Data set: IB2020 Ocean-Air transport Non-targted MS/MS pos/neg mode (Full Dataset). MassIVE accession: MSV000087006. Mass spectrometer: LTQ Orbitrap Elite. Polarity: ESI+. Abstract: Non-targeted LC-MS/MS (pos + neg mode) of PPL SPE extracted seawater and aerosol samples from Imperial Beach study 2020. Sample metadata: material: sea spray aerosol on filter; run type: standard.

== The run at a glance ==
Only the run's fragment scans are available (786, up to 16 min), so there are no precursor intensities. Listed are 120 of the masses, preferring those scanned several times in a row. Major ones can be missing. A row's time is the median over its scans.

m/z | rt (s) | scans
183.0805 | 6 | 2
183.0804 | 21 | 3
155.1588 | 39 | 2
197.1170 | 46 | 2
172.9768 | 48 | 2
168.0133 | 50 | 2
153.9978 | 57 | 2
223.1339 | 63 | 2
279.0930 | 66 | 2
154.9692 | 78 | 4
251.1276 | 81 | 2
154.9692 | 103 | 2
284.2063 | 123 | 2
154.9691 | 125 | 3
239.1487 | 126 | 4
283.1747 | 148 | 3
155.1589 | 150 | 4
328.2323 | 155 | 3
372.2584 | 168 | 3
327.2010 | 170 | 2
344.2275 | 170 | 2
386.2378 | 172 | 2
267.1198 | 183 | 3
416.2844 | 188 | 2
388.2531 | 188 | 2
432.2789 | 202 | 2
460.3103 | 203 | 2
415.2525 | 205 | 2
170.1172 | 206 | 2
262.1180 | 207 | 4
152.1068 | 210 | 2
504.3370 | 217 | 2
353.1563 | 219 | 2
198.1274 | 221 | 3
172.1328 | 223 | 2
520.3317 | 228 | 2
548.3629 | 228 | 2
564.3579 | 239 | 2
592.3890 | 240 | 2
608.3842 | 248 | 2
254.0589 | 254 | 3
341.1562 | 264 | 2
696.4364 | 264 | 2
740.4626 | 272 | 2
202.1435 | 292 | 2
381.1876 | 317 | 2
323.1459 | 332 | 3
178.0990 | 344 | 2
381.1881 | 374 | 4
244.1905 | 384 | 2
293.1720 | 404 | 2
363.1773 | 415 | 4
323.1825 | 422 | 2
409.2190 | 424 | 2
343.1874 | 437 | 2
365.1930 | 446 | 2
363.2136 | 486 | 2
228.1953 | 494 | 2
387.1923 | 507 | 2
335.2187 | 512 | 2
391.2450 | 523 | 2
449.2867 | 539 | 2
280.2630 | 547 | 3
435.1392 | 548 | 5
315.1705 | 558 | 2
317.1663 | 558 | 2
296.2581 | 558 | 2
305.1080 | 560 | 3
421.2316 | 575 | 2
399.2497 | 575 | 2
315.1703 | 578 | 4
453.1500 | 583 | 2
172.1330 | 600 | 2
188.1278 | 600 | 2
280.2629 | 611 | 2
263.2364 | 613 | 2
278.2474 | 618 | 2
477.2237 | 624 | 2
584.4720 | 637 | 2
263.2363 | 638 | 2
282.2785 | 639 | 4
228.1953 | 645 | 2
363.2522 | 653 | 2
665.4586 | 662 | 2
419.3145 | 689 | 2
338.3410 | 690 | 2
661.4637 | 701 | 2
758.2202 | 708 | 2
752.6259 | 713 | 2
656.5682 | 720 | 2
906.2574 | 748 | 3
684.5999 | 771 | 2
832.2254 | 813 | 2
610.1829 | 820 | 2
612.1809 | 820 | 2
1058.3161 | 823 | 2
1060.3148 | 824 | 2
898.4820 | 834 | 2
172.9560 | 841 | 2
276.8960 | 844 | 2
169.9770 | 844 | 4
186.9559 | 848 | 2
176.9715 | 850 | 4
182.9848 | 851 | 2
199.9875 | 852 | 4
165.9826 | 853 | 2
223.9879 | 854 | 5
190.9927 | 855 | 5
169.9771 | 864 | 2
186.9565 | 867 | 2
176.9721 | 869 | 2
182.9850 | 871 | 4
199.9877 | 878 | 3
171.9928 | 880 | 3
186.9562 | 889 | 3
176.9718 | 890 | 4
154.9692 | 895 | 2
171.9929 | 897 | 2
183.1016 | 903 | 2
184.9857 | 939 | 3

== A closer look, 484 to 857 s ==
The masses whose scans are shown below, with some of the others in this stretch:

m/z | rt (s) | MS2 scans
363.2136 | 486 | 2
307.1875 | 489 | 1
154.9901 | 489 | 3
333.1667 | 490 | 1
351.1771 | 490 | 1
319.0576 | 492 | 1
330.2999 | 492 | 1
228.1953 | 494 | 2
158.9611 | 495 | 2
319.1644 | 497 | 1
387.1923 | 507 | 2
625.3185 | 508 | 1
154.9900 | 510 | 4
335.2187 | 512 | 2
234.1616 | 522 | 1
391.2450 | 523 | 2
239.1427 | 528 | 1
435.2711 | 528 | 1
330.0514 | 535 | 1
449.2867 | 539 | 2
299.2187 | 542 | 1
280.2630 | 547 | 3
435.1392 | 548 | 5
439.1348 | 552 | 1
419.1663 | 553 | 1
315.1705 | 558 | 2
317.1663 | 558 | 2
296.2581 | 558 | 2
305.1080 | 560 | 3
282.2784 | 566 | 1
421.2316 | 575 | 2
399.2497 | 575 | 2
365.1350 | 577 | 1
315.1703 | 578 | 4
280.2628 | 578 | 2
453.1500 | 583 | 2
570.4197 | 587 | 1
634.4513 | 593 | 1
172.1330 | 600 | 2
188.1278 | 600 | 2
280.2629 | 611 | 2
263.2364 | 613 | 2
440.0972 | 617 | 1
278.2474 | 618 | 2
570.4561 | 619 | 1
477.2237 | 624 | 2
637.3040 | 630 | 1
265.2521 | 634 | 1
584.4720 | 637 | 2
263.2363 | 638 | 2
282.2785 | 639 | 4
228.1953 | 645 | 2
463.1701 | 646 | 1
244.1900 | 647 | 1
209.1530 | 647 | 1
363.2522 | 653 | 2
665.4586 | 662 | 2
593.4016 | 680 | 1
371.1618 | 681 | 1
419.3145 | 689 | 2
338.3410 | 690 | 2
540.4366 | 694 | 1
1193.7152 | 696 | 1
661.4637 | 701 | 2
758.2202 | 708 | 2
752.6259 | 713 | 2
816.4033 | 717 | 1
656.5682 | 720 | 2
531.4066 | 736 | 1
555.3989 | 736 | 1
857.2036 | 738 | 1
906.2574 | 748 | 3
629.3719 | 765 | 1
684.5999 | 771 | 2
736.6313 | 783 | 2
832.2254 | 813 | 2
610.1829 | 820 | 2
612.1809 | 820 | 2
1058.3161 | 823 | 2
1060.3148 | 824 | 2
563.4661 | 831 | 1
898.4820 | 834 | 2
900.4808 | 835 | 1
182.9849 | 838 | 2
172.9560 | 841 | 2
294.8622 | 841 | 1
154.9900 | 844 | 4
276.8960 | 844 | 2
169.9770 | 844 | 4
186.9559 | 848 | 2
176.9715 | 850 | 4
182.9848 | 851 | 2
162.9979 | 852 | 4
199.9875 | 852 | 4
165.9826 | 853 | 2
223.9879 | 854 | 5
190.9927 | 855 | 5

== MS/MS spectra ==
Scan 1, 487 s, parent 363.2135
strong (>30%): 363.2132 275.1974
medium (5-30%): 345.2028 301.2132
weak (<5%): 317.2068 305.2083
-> Ion C19H32NaO5+, likely [M+Na]+ of C19H32O5; structure open.
Assigned peaks:
  363.2132 C19H32NaO5+ (precursor)
  345.2028 C19H30NaO4+ (H2O lost)
  317.2068 C18H30NaO3+ (CH2O2 lost)
  305.2083 C17H30NaO3+ (C2H2O2 lost)
  301.2132 C18H30NaO2+ (CH2O3 lost)
  275.1974 C16H28NaO2+ (C3H4O3 lost)

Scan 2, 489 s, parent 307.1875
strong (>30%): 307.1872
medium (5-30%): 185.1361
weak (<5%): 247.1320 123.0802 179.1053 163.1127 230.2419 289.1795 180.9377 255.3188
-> Ion formula C16H28NaO4+; adduct and structure open. A better scan would help confirm this.

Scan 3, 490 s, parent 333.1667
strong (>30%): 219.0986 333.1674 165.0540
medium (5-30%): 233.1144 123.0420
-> Best ion formula, uncertain: C17H26NaO5+.
Assigned peaks:
  333.1674 C17H26NaO5+ (precursor)
  233.1144 C12H18NaO3+
  219.0986 C11H16NaO3+
  165.0540 C9H9O3+
  123.0420 C5H8NaO2+

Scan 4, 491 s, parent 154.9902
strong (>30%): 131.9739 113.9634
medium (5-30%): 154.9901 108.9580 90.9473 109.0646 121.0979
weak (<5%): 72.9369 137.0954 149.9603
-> Reads as inorganic or metal-containing ion.

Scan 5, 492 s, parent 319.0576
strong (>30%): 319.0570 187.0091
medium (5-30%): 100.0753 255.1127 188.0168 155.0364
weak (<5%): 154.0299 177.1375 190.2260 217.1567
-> Ion C10H20N2NaO2S3+, likely [M+Na]+ of C10H20N2O2S3; structure open.
Chance of each structure for C10H20N2O2S3 [M+Na]+:
  CCN(CC)C(=O)SSSC(=O)N(CC)CC (in silico) (20%)
  something else (80%)
Assigned peaks:
  319.0570 C10H20N2NaO2S3+ (precursor)
  255.1127 C10H20N2NaO2S+ (S2 lost)
  188.0168 C5H11NNaOS2+
  154.0299 C5H9NNaOS+
  100.0753 C5H10NO+

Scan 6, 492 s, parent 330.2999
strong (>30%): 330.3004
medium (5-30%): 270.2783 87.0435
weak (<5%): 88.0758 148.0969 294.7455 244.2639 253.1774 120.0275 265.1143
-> Losses from the precursor: C2H4O2 to 270.2783. Formula candidates: C19H40NO3+, score 0.67. The first would be C19H39NO3 as [M+H]+. If C19H40NO3+: assigned product ions: 270.2783 C17H36NO+, 148.0969 C6H14NO3+, 88.0758 C4H10NO+, 87.0435 C4H7O2+. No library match.

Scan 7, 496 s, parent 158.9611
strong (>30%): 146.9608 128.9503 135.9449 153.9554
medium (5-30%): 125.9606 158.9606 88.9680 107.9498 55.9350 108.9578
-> Reads as inorganic or metal-containing ion.

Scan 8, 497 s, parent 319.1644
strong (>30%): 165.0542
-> Best ion formula, uncertain: C17H23N2O4+. A better scan would help confirm this.
Assigned peaks:
  165.0542 C9H9O3+

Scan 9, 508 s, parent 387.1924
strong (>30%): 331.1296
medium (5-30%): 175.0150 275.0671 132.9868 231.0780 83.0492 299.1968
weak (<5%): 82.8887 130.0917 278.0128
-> Losses from the precursor: C4H8 to 331.1296. By mass alone: 83.0492 C5H7O+. Formula candidates: C19H32O6P+, score 0.35. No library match.

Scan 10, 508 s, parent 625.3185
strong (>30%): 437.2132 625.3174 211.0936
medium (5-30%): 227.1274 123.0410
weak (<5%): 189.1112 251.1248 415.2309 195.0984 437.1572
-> Best ion formula, uncertain: C30H50NaO12+.
Assigned peaks:
  625.3174 C30H50NaO12+ (precursor)
  437.2132 C21H34NaO8+
  415.2309 C21H35O8+
  251.1248 C12H20NaO4+
  227.1274 C12H19O4+
  211.0936 C9H16NaO4+
  189.1112 C9H17O4+
  123.0410 C5H8NaO2+

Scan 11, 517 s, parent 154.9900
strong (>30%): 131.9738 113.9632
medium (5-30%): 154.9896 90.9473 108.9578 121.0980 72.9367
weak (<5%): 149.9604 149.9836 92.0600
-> Reads as inorganic or metal-containing ion.

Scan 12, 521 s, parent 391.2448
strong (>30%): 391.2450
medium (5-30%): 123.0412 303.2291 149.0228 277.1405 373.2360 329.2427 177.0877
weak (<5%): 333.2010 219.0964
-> Ion C21H36NaO5+, likely [M+Na]+ of C21H36O5; structure open.
Assigned peaks:
  391.2450 C21H36NaO5+ (precursor)
  303.2291 C18H32NaO2+ (C3H4O3 lost)
  277.1405 C14H22NaO4+
  177.0877 C9H14NaO2+
  149.0228 C8H5O3+
  123.0412 C5H8NaO2+

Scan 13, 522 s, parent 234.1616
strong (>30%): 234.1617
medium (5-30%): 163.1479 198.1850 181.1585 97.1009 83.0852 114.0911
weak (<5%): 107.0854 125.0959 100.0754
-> Best ion formula, uncertain: C12H25ClNO+.
Assigned peaks:
  234.1617 C12H25ClNO+ (precursor)
  198.1850 C12H24NO+ (HCl lost)
  125.0959 C8H13O+
  114.0911 C6H12NO+
  107.0854 C8H11+
  100.0754 C5H10NO+
  97.1009 C7H13+
  83.0852 C6H11+

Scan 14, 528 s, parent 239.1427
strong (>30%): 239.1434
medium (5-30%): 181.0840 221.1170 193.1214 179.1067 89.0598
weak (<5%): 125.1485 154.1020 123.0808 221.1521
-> Best ion formula, uncertain: C17H19O+. A better scan would help confirm this.

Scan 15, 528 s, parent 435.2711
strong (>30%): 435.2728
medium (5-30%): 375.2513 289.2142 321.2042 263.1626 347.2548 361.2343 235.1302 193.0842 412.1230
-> Best ion formula, uncertain: C23H40NaO6+.
Assigned peaks:
  435.2728 C23H40NaO6+ (precursor)
  375.2513 C23H35O4+
  361.2343 C20H34NaO4+ (C3H6O2 lost)
  347.2548 C20H36NaO3+ (C3H4O3 lost)
  321.2042 C19H29O4+
  263.1626 C16H23O3+
  235.1302 C12H20NaO3+

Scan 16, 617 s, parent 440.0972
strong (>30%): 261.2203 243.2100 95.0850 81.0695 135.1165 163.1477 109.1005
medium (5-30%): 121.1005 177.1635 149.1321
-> By mass alone: 163.1477 C12H19+, 149.1321 C11H17+, 135.1165 C10H15+, 121.1005 C9H13+, 109.1005 C8H13+, 95.0850 C7H11+, 81.0695 C6H9+. No formula scored well. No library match.

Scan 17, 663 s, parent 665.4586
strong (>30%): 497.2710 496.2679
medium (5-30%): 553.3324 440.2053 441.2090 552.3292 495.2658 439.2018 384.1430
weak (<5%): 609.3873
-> Best ion formula, uncertain: C42H64O4P+. What was isolated is the M+2 isotope of that ion.

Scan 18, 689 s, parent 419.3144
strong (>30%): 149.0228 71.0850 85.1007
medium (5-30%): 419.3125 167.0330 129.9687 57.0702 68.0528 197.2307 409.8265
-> Formula candidates: C26H43O4+, score 0.87. The first would be C26H42O4 as [M+H]+. If C26H43O4+: fragments: 167.0330 C8H7O4+, 149.0228 C8H5O3+, 85.1007 C6H13+, 71.0850 C5H11+, 57.0702 C4H9+. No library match.

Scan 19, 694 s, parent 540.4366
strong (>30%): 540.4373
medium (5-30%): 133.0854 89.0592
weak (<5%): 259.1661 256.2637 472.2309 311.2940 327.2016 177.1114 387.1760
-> By mass alone: 133.0854 C6H13O3+, 89.0592 C4H9O2+. No formula scored well. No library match.

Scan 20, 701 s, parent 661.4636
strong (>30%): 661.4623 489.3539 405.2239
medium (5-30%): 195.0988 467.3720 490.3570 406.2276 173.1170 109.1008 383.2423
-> Best ion formula, uncertain: C37H66NaO8+.
Assigned peaks:
  661.4623 C37H66NaO8+ (precursor)
  489.3539 C28H50NaO5+
  467.3720 C28H51O5+
  405.2239 C21H34NaO6+
  383.2423 C21H35O6+
  195.0988 C9H16NaO3+
  173.1170 C9H17O3+
  109.1008 C8H13+

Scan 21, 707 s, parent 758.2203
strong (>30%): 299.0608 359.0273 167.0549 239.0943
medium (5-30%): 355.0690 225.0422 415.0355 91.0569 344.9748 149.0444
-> Reads as siloxane background ion.

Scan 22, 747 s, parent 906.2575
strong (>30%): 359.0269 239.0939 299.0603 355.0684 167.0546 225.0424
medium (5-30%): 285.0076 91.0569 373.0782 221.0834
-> Reads as siloxane background ion.

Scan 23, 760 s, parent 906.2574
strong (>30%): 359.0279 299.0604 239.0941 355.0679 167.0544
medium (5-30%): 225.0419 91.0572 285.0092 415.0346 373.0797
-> Reads as siloxane background ion.

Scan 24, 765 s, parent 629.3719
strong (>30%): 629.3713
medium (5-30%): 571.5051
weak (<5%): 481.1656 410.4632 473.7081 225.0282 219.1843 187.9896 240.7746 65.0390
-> Best ion formula, uncertain: C38H55NaO4P+. Another ion of the same compound would help confirm this.

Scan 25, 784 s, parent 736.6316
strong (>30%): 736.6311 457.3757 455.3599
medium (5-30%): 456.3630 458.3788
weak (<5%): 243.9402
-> Formula candidates: C40H87N3O6P+, score 0.11. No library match.

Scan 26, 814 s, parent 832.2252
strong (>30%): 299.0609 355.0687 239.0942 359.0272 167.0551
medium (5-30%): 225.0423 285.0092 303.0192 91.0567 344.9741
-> Reads as siloxane background ion.

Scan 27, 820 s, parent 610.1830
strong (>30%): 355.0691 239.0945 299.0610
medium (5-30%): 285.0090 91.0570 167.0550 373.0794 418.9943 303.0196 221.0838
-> Reads as siloxane background ion.

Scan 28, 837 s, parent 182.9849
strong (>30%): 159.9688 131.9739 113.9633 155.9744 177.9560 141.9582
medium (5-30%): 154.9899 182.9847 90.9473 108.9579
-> Reads as inorganic or metal-containing ion.

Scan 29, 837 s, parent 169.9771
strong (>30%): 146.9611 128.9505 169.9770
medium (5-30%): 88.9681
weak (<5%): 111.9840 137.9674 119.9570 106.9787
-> Reads as inorganic or metal-containing ion.

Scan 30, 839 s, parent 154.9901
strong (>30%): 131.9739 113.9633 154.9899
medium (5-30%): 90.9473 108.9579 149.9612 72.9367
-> Reads as inorganic or metal-containing ion.

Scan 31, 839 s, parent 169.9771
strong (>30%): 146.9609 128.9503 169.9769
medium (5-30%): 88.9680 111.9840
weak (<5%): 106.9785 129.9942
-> Reads as inorganic or metal-containing ion.

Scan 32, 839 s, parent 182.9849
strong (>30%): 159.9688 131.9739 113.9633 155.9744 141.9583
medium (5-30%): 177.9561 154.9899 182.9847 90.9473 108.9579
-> Reads as inorganic or metal-containing ion.

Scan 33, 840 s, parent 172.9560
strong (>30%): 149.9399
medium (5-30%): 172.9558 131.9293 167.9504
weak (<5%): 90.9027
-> Reads as inorganic or metal-containing ion.

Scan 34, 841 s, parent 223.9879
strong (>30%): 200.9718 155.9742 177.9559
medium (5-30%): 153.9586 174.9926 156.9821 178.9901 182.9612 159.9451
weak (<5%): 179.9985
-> Reads as inorganic or metal-containing ion.

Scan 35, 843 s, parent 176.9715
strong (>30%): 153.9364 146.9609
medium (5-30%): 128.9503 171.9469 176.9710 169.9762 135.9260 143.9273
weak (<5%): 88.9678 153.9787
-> Reads as inorganic or metal-containing ion.

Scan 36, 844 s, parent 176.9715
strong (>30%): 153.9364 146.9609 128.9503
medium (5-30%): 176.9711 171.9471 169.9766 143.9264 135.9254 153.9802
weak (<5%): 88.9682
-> Reads as inorganic or metal-containing ion.

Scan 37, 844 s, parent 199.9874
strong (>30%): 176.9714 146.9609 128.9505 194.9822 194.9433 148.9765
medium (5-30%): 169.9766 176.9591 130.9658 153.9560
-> Reads as inorganic or metal-containing ion.

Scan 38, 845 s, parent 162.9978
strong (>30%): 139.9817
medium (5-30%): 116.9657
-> Reads as inorganic or metal-containing ion. A better scan would help confirm this.

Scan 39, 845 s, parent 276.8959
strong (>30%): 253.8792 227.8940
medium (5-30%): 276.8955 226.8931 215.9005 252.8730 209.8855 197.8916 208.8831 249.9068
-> Reads as inorganic or metal-containing ion.

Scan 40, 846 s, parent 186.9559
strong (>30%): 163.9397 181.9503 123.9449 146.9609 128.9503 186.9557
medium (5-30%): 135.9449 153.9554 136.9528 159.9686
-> Reads as inorganic or metal-containing ion.

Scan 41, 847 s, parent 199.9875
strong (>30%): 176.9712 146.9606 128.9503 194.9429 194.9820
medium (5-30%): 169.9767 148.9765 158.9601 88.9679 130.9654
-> Reads as inorganic or metal-containing ion.

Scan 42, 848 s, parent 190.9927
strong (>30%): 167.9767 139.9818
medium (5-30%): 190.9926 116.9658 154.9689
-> Reads as inorganic or metal-containing ion.

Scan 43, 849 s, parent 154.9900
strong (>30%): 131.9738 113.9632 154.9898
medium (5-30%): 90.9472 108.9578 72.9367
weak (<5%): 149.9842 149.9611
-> Reads as inorganic or metal-containing ion.

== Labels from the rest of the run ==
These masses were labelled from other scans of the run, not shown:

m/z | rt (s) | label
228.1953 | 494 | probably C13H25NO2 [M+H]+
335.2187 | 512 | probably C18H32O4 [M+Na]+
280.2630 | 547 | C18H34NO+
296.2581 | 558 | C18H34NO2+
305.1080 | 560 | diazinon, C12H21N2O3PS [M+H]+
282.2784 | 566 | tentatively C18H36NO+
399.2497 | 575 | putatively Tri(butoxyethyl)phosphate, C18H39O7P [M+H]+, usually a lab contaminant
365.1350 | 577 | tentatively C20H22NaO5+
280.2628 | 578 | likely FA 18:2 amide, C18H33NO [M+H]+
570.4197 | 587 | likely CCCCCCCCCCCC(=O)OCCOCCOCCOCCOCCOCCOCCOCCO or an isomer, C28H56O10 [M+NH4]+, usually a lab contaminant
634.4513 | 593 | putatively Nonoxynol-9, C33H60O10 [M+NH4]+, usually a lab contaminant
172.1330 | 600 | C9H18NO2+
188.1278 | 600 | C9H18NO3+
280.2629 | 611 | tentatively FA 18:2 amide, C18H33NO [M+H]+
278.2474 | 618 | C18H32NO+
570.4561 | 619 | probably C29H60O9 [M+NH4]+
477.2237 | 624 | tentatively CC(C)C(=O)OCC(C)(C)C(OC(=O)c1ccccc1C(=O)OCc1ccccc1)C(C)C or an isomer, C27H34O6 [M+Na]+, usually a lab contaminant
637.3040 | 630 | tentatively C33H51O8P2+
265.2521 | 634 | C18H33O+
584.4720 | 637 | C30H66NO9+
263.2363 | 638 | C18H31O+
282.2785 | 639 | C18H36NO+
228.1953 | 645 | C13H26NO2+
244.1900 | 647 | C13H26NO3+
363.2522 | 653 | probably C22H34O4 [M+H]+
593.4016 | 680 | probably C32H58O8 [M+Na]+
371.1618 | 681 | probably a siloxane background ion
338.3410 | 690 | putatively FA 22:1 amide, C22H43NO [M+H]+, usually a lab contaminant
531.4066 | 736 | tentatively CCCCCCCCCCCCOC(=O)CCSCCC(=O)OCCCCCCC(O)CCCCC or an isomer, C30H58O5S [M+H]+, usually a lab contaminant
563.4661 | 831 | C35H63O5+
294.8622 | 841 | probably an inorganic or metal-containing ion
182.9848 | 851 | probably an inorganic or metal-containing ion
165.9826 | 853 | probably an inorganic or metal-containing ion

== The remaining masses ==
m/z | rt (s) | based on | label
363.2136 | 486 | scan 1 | probably C19H32O5 [M+Na]+
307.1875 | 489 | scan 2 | probably C16H28NaO4+
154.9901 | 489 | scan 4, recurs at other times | probably an inorganic or metal-containing ion (perhaps background, or a peak's tail)
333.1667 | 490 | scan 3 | tentatively C17H26NaO5+
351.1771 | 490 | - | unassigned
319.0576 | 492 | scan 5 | probably C10H20N2O2S3 [M+Na]+
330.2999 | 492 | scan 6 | unassigned
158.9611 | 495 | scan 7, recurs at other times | probably an inorganic or metal-containing ion (perhaps background, or a peak's tail)
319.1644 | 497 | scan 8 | tentatively C17H23N2O4+
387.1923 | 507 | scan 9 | unassigned
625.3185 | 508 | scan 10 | tentatively C30H50NaO12+
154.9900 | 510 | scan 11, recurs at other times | probably an inorganic or metal-containing ion (perhaps background, or a peak's tail)
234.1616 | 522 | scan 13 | tentatively C12H25ClNO+
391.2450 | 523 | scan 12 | probably C21H36O5 [M+Na]+
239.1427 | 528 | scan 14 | tentatively C17H19O+
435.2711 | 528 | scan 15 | tentatively C23H40NaO6+
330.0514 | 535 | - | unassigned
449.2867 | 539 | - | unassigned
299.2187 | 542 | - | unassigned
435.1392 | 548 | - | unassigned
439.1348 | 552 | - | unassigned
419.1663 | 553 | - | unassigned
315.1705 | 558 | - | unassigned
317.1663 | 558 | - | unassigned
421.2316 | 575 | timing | probably [M+Na]+ of the molecule that gives 399.2497 (putatively Tri(butoxyethyl)phosphate), usually a lab contaminant
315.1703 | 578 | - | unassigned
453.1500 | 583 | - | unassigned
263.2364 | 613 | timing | probably [M+H-NH3]+ of the molecule that gives 280.2629 (tentatively FA 18:2 amide)
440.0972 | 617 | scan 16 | unassigned
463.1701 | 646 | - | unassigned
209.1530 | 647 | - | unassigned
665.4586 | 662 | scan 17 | perhaps an isotope peak of C42H64O4P+
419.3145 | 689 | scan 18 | unassigned
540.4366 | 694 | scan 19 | unassigned
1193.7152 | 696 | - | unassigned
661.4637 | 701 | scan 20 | tentatively C37H66NaO8+
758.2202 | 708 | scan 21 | probably a siloxane background ion
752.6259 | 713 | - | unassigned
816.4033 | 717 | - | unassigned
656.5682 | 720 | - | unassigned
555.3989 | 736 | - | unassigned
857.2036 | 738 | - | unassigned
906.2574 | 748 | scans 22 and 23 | probably a siloxane background ion
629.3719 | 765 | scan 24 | tentatively C38H55NaO4P+
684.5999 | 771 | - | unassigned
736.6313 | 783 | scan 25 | unassigned
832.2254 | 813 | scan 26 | probably a siloxane background ion
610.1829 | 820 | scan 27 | probably a siloxane background ion
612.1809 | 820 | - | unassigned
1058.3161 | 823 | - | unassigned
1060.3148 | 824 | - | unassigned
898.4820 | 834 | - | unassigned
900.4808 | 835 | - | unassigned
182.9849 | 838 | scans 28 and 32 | probably an inorganic or metal-containing ion
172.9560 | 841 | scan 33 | probably an inorganic or metal-containing ion
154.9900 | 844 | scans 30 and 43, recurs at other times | probably an inorganic or metal-containing ion (perhaps background, or a peak's tail)
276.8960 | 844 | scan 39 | probably an inorganic or metal-containing ion
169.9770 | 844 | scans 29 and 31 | probably an inorganic or metal-containing ion
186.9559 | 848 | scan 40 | probably an inorganic or metal-containing ion
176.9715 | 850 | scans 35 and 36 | probably an inorganic or metal-containing ion
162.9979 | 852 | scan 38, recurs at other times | probably an inorganic or metal-containing ion (perhaps background, or a peak's tail)
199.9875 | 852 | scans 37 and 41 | probably an inorganic or metal-containing ion
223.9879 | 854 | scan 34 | probably an inorganic or metal-containing ion
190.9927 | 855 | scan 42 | probably an inorganic or metal-containing ion

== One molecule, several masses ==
- At 575 s, 2 masses probably come from one molecule, putatively Tri(butoxyethyl)phosphate (C18H39O7P), usually a lab contaminant: 399.2497 [M+H]+ and 421.2316 [M+Na]+.
- At 611 s, 2 masses probably come from one molecule, tentatively FA 18:2 amide (C18H33NO): 280.2629 [M+H]+ and 263.2364 [M+H-NH3]+.